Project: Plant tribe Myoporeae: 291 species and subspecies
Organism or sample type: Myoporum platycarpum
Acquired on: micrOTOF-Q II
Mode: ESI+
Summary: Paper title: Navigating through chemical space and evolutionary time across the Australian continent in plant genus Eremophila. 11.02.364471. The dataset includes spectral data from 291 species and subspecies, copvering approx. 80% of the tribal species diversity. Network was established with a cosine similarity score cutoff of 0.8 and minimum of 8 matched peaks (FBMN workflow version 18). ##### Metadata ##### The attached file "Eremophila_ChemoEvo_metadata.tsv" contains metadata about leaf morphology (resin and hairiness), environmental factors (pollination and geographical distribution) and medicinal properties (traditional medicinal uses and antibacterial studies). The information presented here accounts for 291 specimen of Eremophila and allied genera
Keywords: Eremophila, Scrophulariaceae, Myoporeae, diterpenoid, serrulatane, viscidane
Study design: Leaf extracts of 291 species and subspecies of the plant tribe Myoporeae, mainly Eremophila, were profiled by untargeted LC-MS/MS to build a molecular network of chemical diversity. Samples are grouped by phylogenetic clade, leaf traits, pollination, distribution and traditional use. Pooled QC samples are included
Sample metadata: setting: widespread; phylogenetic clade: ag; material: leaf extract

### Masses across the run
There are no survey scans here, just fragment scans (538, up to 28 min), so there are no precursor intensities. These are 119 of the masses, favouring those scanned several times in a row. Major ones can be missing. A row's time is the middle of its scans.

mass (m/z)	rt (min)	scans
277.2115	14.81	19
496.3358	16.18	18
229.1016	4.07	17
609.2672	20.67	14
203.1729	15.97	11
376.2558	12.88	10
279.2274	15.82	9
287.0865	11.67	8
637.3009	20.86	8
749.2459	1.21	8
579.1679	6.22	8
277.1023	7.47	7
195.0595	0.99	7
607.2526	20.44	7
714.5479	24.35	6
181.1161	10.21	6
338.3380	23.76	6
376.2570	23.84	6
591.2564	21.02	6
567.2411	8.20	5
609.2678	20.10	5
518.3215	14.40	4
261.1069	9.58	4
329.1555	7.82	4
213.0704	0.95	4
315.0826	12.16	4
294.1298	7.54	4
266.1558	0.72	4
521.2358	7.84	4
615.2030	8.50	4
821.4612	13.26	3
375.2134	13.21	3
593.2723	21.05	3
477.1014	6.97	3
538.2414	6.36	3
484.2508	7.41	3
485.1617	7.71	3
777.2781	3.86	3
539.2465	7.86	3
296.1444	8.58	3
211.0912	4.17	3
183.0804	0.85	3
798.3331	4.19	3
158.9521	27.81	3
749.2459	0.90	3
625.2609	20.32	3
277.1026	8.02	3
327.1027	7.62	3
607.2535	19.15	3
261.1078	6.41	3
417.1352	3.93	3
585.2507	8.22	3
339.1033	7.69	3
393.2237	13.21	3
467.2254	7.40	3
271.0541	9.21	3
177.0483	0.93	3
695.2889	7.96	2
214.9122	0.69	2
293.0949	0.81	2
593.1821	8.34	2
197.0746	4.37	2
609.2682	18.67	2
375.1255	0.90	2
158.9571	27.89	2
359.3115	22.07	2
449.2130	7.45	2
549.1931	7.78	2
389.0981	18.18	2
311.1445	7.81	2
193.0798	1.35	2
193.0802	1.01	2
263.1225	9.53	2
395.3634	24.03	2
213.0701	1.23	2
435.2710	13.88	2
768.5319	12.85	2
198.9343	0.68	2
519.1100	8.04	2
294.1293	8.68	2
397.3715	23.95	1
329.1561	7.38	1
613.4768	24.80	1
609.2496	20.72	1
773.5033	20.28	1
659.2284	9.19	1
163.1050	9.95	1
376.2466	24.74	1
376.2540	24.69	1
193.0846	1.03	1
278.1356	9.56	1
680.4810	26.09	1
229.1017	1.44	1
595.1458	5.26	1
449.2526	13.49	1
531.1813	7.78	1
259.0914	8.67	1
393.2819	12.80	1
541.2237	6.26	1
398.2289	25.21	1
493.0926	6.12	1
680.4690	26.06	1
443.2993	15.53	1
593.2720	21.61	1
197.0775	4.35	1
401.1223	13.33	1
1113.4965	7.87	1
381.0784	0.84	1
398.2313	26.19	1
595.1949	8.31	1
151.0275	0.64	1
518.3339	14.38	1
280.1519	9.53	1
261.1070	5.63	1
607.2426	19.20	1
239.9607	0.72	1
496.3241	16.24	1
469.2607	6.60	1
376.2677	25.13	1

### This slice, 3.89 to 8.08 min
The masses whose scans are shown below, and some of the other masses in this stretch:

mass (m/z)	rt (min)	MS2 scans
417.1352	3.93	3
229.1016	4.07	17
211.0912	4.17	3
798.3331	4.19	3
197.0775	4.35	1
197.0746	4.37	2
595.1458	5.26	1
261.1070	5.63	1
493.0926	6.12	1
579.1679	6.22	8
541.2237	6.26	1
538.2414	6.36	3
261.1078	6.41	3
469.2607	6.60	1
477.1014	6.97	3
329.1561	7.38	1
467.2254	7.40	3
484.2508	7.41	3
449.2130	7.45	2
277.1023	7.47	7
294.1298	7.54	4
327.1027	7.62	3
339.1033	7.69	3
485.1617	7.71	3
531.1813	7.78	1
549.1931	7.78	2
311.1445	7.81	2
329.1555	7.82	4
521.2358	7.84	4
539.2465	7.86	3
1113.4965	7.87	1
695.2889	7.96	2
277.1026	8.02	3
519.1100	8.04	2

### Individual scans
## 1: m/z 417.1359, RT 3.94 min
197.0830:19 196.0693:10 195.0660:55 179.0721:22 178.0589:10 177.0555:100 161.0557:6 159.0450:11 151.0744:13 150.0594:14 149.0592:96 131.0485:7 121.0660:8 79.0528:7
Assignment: Ion formula probably C18H25O11+. Confidence 0.82.
Peaks: 79.0528 C6H7+; 121.0660 C8H9O+; 131.0485 C9H7O+; 149.0592 C9H9O2+; 151.0744 C9H11O2+; 159.0450 C10H7O2+; 177.0555 C10H9O3+; 179.0721 C10H11O3+; 195.0660 C10H11O4+

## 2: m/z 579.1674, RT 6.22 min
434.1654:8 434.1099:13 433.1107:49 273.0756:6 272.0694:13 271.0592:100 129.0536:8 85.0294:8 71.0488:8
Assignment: [M+H]+ of C27H30O14; a weak lead is Isorhoifolin, CC1OC(OCC2OC(Oc3cc(O)c4c(=O)cc(-c5ccc(O)cc5)oc4c3)C(O)C(O)C2O)C(O)C(O)C1O or something close to it. Confidence 0.67.
Peaks: 71.0488 C4H7O+; 85.0294 C4H5O2+; 129.0536 C6H9O3+; 271.0592 C15H11O5+; 433.1107 C21H21O10+

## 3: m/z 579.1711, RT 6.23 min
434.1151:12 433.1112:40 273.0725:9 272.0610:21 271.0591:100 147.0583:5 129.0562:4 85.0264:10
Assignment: [M+H]+ of C27H30O14; a weak lead is Isorhoifolin, CC1OC(OCC2OC(Oc3cc(O)c4c(=O)cc(-c5ccc(O)cc5)oc4c3)C(O)C(O)C2O)C(O)C(O)C1O or something close to it. Confidence 0.68.
Peaks: 271.0591 C15H11O5+; 433.1112 C21H21O10+

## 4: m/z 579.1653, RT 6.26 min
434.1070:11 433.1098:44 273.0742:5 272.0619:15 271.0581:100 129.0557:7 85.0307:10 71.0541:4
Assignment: [M+H]+ of C27H30O14; a weak lead is Isorhoifolin, CC1OC(OCC2OC(Oc3cc(O)c4c(=O)cc(-c5ccc(O)cc5)oc4c3)C(O)C(O)C2O)C(O)C(O)C1O or something close to it. Confidence 0.66.
Peaks: 129.0557 C6H9O3+; 271.0581 C15H11O5+; 273.0742 C15H13O5+; 433.1098 C21H21O10+

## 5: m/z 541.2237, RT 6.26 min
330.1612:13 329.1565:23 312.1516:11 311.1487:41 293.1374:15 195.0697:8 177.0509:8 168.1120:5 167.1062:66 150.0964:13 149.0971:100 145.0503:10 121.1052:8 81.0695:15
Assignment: Ion formula probably C26H37O12+. Confidence 0.60.
Peaks: 81.0695 C6H9+; 145.0503 C6H9O4+; 149.0971 C10H13O+; 167.1062 C10H15O2+; 293.1374 C16H21O5+; 311.1487 C16H23O6+

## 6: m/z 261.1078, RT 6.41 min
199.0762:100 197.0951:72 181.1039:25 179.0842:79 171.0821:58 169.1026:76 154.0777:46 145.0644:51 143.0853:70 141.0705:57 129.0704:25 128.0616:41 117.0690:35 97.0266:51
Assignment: Ion formula probably C15H17O4+. Confidence 0.80.
Peaks: 97.0266 C5H5O2+; 117.0690 C9H9+; 129.0704 C10H9+; 141.0705 C11H9+; 143.0853 C11H11+; 145.0644 C10H9O+; 169.1026 C13H13+ loss of C2H4O4; 171.0821 C12H11O+ loss of C3H6O3; 179.0842 C14H11+; 197.0951 C14H13O+ loss of CH2O2 + H2O; 199.0762 C13H11O2+ loss of C2H6O2

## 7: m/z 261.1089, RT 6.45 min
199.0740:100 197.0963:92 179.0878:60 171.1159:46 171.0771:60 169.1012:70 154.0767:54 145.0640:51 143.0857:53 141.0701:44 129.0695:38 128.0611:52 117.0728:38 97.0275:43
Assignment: Ion formula probably C15H17O4+. Confidence 0.80.
Peaks: 97.0275 C5H5O2+; 129.0695 C10H9+; 141.0701 C11H9+; 143.0857 C11H11+; 145.0640 C10H9O+; 169.1012 C13H13+ loss of C2H4O4; 171.1159 C13H15+ loss of C2H2O4; 197.0963 C14H13O+ loss of CH2O2 + H2O; 199.0740 C13H11O2+ loss of C2H6O2

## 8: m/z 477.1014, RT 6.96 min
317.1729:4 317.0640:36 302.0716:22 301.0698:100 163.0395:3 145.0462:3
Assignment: C22H21O12+; most likely C22H20O12 as [M+H]+. No structure assigned. Confidence 0.92. Class: Flavonoids.
Peaks: 301.0698 C16H13O6+; 317.0640 C16H13O7+

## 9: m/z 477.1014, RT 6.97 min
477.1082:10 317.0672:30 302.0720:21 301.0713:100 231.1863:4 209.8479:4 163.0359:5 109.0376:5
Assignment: C22H21O12+; most likely C22H20O12 as [M+H]+. No structure assigned. Confidence 0.92. Class: Flavonoids.
Peaks: 301.0713 C16H13O6+; 317.0672 C16H13O7+

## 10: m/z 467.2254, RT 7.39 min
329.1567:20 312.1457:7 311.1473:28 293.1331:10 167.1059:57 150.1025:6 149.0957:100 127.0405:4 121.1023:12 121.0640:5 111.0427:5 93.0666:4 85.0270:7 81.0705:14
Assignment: Ion formula C24H35O9+; adduct and structure open. This ion alone may not settle the call. Confidence 0.97.
Peaks: 81.0705 C6H9+; 85.0270 C4H5O2+; 111.0427 C6H7O2+; 121.0640 C8H9O+; 121.1023 C9H13+; 149.0957 C10H13O+; 167.1059 C10H15O2+; 311.1473 C16H23O6+; 329.1567 C16H25O7+

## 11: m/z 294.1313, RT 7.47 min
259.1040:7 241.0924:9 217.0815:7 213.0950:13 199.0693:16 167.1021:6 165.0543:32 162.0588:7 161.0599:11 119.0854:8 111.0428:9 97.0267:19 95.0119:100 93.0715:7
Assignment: Ion formula probably C15H20NO5+. Confidence 0.76.
Peaks: 93.0715 C7H9+; 95.0119 C5H3O2+; 97.0267 C5H5O2+; 111.0428 C6H7O2+; 119.0854 C9H11+; 161.0599 C10H9O2+; 165.0543 C9H9O3+

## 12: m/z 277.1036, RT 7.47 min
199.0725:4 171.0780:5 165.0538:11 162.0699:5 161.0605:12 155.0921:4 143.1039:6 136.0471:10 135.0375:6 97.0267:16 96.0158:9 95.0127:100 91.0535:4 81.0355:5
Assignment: Ion formula probably C15H17O5+. This ion alone may not settle the call. Confidence 0.52.
Peaks: 95.0127 C5H3O2+; 97.0267 C5H5O2+; 161.0605 C10H9O2+; 165.0538 C9H9O3+

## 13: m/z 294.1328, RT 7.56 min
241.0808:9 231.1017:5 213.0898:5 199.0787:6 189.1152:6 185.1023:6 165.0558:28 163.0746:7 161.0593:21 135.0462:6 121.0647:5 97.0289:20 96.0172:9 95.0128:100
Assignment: Ion formula probably C15H20NO5+. Confidence 0.79.
Peaks: 95.0128 C5H3O2+; 97.0289 C5H5O2+; 121.0647 C8H9O+; 161.0593 C10H9O2+; 163.0746 C10H11O2+; 165.0558 C9H9O3+; 213.0898 C14H13O2+; 231.1017 C14H15O3+ loss of CH5NO2

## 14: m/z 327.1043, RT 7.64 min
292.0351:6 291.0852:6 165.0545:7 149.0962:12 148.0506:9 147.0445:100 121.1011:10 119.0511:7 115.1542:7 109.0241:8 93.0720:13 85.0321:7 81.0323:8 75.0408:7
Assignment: Ion formula probably C15H19O8+. Confidence 0.82.
Peaks: 81.0323 C5H5O+; 121.1011 C9H13+; 147.0445 C9H7O2+; 149.0962 C10H13O+; 165.0545 C9H9O3+; 291.0852 C15H15O6+ loss of 2 H2O
Structure candidates for C15H18O8 [M+H]+, most likely first: O=C(C=Cc1ccccc1O)OC1OC(CO)C(O)C(O)C1O 8%; Coumaroyl Hexoside, O=C(C=Cc1ccc(O)cc1)OC1OC(CO)C(O)C(O)C1O 7%; 3-O-(cis-4-coumaroyl)-glucopyranose, O=C(C=Cc1ccc(O)cc1)OC1C(O)C(O)OC(CO)C1O 3%; none of these 82%

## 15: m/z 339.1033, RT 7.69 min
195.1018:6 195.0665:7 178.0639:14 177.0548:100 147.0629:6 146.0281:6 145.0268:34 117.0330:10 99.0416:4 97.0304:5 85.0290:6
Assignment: Ion formula probably C16H19O8+. A better scan would help confirm this. Confidence 0.84.
Peaks: 85.0290 C4H5O2+; 117.0330 C8H5O+; 145.0268 C9H5O2+; 177.0548 C10H9O3+; 195.0665 C10H11O4+; 195.1018 C11H15O3+
Structure candidates for C16H20O9 [M+H-H2O]+, most likely first: HY-N2723, COc1cc(C=CC(=O)OCC2OC(O)C(O)C(O)C2O)ccc1O 14%; Feruloyl Hexoside, COc1cc(C=CC(=O)OC2OC(CO)C(O)C(O)C2O)ccc1O 10%; none of these 76%

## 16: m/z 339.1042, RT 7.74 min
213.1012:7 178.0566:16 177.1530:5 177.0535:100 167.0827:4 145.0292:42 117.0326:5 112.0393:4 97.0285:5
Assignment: Ion formula probably C16H19O8+. Confidence 0.79. Class: Cinnamic acids and derivatives.
Peaks: 97.0285 C5H5O2+; 117.0326 C8H5O+; 145.0292 C9H5O2+; 177.0535 C10H9O3+

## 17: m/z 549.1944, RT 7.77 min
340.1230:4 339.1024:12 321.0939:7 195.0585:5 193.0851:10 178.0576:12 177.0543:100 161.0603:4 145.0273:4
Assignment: C27H33O12+; most likely C27H32O12 as [M+H]+. No structure assigned. Confidence 0.84.
Peaks: 161.0603 C10H9O2+; 177.0543 C10H9O3+; 193.0851 C11H13O3+; 321.0939 C16H17O7+
Structure candidates for C27H32O12 [M+H]+, most likely first: COc1cc(C=CC(=O)OCC2OC(Oc3c(OC)cc(C=CCO)cc3OC)C(O)C(O)C2O)ccc1O (in silico) 14%; none of these 86%

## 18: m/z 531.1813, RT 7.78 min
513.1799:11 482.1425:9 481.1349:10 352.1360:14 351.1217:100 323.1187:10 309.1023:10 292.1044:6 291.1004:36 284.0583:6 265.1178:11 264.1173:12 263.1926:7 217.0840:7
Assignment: Ion formula probably C27H31O11+. This ion alone may not settle the call. Confidence 0.81.
Peaks: 217.0840 C13H13O3+; 291.1004 C19H15O3+; 351.1217 C21H19O5+; 513.1799 C27H29O10+ loss of H2O

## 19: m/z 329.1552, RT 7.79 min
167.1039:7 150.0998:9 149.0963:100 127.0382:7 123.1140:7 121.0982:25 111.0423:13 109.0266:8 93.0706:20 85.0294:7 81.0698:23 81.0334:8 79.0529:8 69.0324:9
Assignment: C16H25O7+; most likely C16H26O8 as [M+H-H2O]+. No structure assigned. A better scan would help confirm this. Confidence 0.81.
Peaks: 69.0324 C4H5O+; 79.0529 C6H7+; 81.0334 C5H5O+; 81.0698 C6H9+; 85.0294 C4H5O2+; 93.0706 C7H9+; 109.0266 C6H5O2+; 111.0423 C6H7O2+; 127.0382 C6H7O3+; 149.0963 C10H13O+
Structure candidates for C16H26O8 [M+H-H2O]+, most likely first: Eucalmaidin a, CC(C)(O)C1CC=C(C(=O)OCC2OC(O)C(O)C(O)C2O)CC1 15%; CC(C)(O)C1CC=C(C(=O)OCC(O)C(O)C(O)C(O)C=O)CC1 14%; none of these 71%

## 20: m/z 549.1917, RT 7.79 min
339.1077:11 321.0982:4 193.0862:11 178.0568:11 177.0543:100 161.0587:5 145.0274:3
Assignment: C27H33O12+; most likely C27H32O12 as [M+H]+. No structure assigned. Confidence 0.84.
Peaks: 161.0587 C10H9O2+; 177.0543 C10H9O3+; 193.0862 C11H13O3+; 321.0982 C16H17O7+; 339.1077 C16H19O8+
Structure candidates for C27H32O12 [M+H]+, most likely first: COc1cc(C=CC(=O)OCC2OC(Oc3c(OC)cc(C=CCO)cc3OC)C(O)C(O)C2O)ccc1O (in silico) 14%; none of these 86%

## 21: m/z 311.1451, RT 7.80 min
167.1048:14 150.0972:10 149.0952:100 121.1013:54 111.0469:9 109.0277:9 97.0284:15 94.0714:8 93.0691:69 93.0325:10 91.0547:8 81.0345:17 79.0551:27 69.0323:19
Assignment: Elutes with scan 19, and together they fit one molecule, C16H26O8, as [M+H-H2O]+ there and [M+H-2H2O]+ here. So this ion is probably C16H23O6+.
Peaks: 69.0323 C4H5O+; 79.0551 C6H7+; 81.0345 C5H5O+; 91.0547 C7H7+; 93.0325 C6H5O+; 93.0691 C7H9+; 97.0284 C5H5O2+; 109.0277 C6H5O2+; 121.1013 C9H13+; 149.0952 C10H13O+; 167.1048 C10H15O2+
Structure candidates for C16H26O8 [M+H-2H2O]+, most likely first: CC(C)(O)C1CC=C(C(=O)OCC(O)C(O)C(O)C(O)C=O)CC1 9%; Eucalmaidin a, CC(C)(O)C1CC=C(C(=O)OCC2OC(O)C(O)C(O)C2O)CC1 5%; none of these 86%

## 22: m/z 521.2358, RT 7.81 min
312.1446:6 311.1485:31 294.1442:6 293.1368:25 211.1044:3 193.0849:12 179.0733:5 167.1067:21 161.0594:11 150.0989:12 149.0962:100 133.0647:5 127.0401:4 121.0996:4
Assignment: Ion formula probably C27H37O10+. This ion alone may not settle the call. Confidence 0.87.
Peaks: 127.0401 C6H7O3+; 133.0647 C9H9O+; 149.0962 C10H13O+; 161.0594 C10H9O2+; 167.1067 C10H15O2+; 193.0849 C11H13O3+; 293.1368 C16H21O5+; 311.1485 C16H23O6+

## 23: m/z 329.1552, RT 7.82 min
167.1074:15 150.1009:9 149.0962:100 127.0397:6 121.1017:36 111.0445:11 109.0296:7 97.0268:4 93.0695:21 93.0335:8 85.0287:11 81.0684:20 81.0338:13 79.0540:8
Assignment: C16H25O7+; most likely C16H26O8 as [M+H-H2O]+. No structure assigned. A better scan would help confirm this. Confidence 0.82.
Peaks: 79.0540 C6H7+; 81.0338 C5H5O+; 81.0684 C6H9+; 85.0287 C4H5O2+; 93.0335 C6H5O+; 93.0695 C7H9+; 97.0268 C5H5O2+; 109.0296 C6H5O2+; 111.0445 C6H7O2+; 121.1017 C9H13+; 127.0397 C6H7O3+; 149.0962 C10H13O+; 167.1074 C10H15O2+
Structure candidates for C16H26O8 [M+H-H2O]+, most likely first: Eucalmaidin a, CC(C)(O)C1CC=C(C(=O)OCC2OC(O)C(O)C(O)C2O)CC1 15%; CC(C)(O)C1CC=C(C(=O)OCC(O)C(O)C(O)C(O)C=O)CC1 14%; none of these 71%

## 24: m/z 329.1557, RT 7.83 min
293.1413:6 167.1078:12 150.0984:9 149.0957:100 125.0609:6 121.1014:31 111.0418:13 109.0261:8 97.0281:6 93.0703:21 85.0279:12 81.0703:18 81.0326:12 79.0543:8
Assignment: Ion formula C16H25O7+; adduct and structure open. Confidence 0.99.
Peaks: 79.0543 C6H7+; 81.0326 C5H5O+; 81.0703 C6H9+; 85.0279 C4H5O2+; 93.0703 C7H9+; 97.0281 C5H5O2+; 121.1014 C9H13+; 125.0609 C7H9O2+; 149.0957 C10H13O+; 167.1078 C10H15O2+; 293.1413 C16H21O5+ loss of 2 H2O

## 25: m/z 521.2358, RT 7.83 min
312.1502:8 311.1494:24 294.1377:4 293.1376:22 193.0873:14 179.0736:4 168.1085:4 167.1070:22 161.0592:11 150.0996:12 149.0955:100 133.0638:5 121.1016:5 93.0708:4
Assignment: Ion formula C27H37O10+; adduct and structure open. This ion alone may not settle the call. Confidence 0.90.
Peaks: 121.1016 C9H13+; 133.0638 C9H9O+; 149.0955 C10H13O+; 161.0592 C10H9O2+; 167.1070 C10H15O2+; 193.0873 C11H13O3+; 293.1376 C16H21O5+; 311.1494 C16H23O6+

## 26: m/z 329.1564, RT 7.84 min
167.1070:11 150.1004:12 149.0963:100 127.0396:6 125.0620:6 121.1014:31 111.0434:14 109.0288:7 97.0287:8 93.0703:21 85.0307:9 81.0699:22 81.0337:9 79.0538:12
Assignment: Ion formula C16H25O7+; adduct and structure open. Confidence 0.99.
Peaks: 79.0538 C6H7+; 81.0337 C5H5O+; 81.0699 C6H9+; 93.0703 C7H9+; 97.0287 C5H5O2+; 109.0288 C6H5O2+; 111.0434 C6H7O2+; 121.1014 C9H13+; 127.0396 C6H7O3+; 149.0963 C10H13O+; 167.1070 C10H15O2+

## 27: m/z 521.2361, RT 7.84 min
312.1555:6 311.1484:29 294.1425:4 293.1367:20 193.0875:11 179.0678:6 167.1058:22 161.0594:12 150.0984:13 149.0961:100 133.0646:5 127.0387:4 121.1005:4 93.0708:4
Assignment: Ion formula C27H37O10+; adduct and structure open. This ion alone may not settle the call. Confidence 0.92.
Peaks: 133.0646 C9H9O+; 149.0961 C10H13O+; 161.0594 C10H9O2+; 167.1058 C10H15O2+; 193.0875 C11H13O3+; 293.1367 C16H21O5+; 311.1484 C16H23O6+

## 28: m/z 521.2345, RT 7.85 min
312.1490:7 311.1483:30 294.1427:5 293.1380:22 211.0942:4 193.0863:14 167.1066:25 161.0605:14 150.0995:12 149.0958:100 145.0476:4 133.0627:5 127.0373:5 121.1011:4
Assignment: Ion formula probably C27H37O10+. This ion alone may not settle the call. Confidence 0.89.
Peaks: 127.0373 C6H7O3+; 145.0476 C6H9O4+; 149.0958 C10H13O+; 161.0605 C10H9O2+; 167.1066 C10H15O2+; 193.0863 C11H13O3+; 293.1380 C16H21O5+; 311.1483 C16H23O6+

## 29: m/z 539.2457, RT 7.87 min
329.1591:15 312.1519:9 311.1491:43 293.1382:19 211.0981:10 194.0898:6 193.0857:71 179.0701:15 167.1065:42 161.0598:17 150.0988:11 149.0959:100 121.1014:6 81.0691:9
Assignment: Ion formula C27H39O11+; adduct and structure open. Confidence 0.93.
Peaks: 81.0691 C6H9+; 121.1014 C9H13+; 149.0959 C10H13O+; 161.0598 C10H9O2+; 167.1065 C10H15O2+; 179.0701 C10H11O3+; 193.0857 C11H13O3+; 211.0981 C11H15O4+; 293.1382 C16H21O5+; 311.1491 C16H23O6+; 329.1591 C16H25O7+

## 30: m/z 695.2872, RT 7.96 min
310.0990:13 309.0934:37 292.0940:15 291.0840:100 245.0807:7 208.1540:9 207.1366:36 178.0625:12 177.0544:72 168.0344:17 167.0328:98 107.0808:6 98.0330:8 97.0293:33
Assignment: Ion formula probably C34H47O15+. A better scan would help confirm this. Confidence 0.64.
Peaks: 97.0293 C5H5O2+; 167.0328 C8H7O4+; 177.0544 C10H9O3+; 207.1366 C13H19O2+; 245.0807 C14H13O4+; 291.0840 C15H15O6+

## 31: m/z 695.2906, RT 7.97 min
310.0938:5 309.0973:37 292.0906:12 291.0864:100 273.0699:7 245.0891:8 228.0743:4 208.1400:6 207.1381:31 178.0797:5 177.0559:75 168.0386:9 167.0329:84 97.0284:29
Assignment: Ion formula probably C34H47O15+. A better scan would help confirm this. Confidence 0.66.
Peaks: 97.0284 C5H5O2+; 167.0329 C8H7O4+; 177.0559 C10H9O3+; 207.1381 C13H19O2+; 245.0891 C7H17O9+; 291.0864 C15H15O6+; 309.0973 C15H17O7+

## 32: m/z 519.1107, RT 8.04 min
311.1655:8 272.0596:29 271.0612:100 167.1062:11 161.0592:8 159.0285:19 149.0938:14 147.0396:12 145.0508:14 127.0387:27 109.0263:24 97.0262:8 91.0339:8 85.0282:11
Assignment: Ion formula probably C24H23O13+. A better scan would help confirm this. Confidence 0.84.
Peaks: 85.0282 C4H5O2+; 127.0387 C6H7O3+; 145.0508 C6H9O4+; 159.0285 C6H7O5+; 161.0592 C10H9O2+; 167.1062 C10H15O2+; 271.0612 C15H11O5+

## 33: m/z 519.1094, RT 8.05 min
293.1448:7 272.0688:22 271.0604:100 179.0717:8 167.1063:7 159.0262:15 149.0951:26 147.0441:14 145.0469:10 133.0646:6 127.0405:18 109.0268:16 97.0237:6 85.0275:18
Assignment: Ion formula probably C24H23O13+. Confidence 0.86.
Peaks: 85.0275 C4H5O2+; 109.0268 C6H5O2+; 127.0405 C6H7O3+; 133.0646 C9H9O+; 147.0441 C9H7O2+; 149.0951 C10H13O+; 167.1063 C10H15O2+; 179.0717 C10H11O3+; 271.0604 C15H11O5+

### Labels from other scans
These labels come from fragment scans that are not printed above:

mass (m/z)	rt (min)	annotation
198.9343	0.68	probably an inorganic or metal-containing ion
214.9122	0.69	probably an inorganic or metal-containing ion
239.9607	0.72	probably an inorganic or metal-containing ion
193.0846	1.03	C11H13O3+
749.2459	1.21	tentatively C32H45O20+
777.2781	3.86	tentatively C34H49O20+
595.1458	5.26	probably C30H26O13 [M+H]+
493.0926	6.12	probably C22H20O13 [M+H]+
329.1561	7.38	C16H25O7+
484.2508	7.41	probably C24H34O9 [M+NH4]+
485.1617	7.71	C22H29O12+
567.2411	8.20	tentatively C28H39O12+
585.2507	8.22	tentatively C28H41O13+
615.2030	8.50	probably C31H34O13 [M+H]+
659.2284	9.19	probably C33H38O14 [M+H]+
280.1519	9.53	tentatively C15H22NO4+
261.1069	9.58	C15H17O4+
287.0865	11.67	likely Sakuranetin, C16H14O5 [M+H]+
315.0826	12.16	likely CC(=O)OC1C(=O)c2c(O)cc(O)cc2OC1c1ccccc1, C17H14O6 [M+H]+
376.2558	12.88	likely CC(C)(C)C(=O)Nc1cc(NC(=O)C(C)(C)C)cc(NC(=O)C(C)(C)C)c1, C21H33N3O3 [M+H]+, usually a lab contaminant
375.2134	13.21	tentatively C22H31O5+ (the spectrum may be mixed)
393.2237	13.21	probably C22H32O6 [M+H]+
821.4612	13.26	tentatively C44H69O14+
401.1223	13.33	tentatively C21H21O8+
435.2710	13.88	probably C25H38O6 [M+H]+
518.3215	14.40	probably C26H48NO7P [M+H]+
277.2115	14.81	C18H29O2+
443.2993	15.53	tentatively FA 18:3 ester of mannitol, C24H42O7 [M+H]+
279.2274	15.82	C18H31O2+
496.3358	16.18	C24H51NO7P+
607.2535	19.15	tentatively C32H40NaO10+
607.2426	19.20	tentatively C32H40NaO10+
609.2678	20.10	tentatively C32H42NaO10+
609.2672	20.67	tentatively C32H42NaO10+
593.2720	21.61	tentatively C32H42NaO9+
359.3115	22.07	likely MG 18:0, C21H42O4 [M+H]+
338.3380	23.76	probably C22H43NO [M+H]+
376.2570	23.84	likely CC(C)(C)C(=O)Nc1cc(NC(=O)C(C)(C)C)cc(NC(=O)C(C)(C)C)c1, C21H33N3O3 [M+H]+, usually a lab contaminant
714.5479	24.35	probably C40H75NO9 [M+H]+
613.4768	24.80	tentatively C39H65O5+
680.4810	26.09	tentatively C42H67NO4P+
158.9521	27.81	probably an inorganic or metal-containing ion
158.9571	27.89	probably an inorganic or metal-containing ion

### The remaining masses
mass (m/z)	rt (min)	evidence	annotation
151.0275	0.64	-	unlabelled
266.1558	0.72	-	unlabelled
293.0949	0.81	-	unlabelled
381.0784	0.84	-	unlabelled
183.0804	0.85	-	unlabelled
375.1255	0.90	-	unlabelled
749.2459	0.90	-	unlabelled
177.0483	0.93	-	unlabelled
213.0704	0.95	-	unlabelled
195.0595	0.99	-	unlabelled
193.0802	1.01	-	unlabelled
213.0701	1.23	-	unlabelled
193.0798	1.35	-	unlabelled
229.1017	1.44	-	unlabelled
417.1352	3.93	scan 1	tentatively C18H25O11+
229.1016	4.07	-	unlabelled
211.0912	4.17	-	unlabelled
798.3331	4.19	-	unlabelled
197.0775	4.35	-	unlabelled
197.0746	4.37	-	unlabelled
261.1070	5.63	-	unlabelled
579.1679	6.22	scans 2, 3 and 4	tentatively Isorhoifolin or an isomer, C27H30O14 [M+H]+
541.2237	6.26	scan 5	tentatively C26H37O12+
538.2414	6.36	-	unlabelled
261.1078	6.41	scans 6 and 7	tentatively C15H17O4+
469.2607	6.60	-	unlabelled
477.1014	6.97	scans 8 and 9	probably C22H20O12 [M+H]+
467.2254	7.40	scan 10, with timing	probably [M+H]+ of the molecule that gives 484.2508 (C24H34O9)
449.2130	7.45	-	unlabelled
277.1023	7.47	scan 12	tentatively C15H17O5+
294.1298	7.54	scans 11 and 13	tentatively C15H20NO5+
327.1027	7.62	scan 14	tentatively C15H19O8+
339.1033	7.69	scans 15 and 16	tentatively C16H19O8+
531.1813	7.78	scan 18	tentatively C27H31O11+
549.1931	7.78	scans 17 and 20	probably C27H32O12 [M+H]+
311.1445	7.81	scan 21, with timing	probably [M+H-2H2O]+ of the molecule that gives 329.1555 (C16H26O8)
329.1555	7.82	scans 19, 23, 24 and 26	probably C16H26O8 [M+H-H2O]+
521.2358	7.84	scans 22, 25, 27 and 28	tentatively C27H37O10+
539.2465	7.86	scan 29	C27H39O11+
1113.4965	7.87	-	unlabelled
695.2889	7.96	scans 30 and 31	tentatively C34H47O15+
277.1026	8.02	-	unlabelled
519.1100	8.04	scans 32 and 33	tentatively C24H23O13+
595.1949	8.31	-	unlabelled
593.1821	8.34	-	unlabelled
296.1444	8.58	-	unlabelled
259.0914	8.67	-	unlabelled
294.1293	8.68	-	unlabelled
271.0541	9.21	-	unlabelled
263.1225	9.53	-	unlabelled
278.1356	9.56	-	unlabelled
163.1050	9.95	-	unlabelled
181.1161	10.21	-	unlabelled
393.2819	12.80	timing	probably [M+NH4]+ of the molecule that gives 376.2558 (C21H33N3O3), usually a lab contaminant
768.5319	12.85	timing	probably [2M+NH4]+ of the molecule that gives 376.2558 (C21H33N3O3), usually a lab contaminant
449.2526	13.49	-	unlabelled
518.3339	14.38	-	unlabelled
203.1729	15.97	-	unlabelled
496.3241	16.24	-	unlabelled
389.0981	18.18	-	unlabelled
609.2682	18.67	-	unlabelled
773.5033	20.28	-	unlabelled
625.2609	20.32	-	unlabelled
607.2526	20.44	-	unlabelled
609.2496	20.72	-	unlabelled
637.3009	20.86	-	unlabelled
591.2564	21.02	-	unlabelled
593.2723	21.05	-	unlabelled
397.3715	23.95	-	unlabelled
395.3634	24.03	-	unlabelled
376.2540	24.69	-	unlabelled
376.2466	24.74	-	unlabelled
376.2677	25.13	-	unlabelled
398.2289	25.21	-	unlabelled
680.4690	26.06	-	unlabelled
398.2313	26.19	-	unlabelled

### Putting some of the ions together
- At 7.41 min, 2 masses probably come from one molecule, C24H34O9: 484.2508 [M+NH4]+ and 467.2254 [M+H]+.
- At 7.82 min, 2 masses probably come from one molecule, C16H26O8: 329.1555 [M+H-H2O]+ and 311.1445 [M+H-2H2O]+.
- At 12.88 min, 3 masses probably come from one molecule, likely CC(C)(C)C(=O)Nc1cc(NC(=O)C(C)(C)C)cc(NC(=O)C(C)(C)C)c1 (C21H33N3O3), usually a lab contaminant: 376.2558 [M+H]+, 393.2819 [M+NH4]+ and 768.5319 [2M+NH4]+.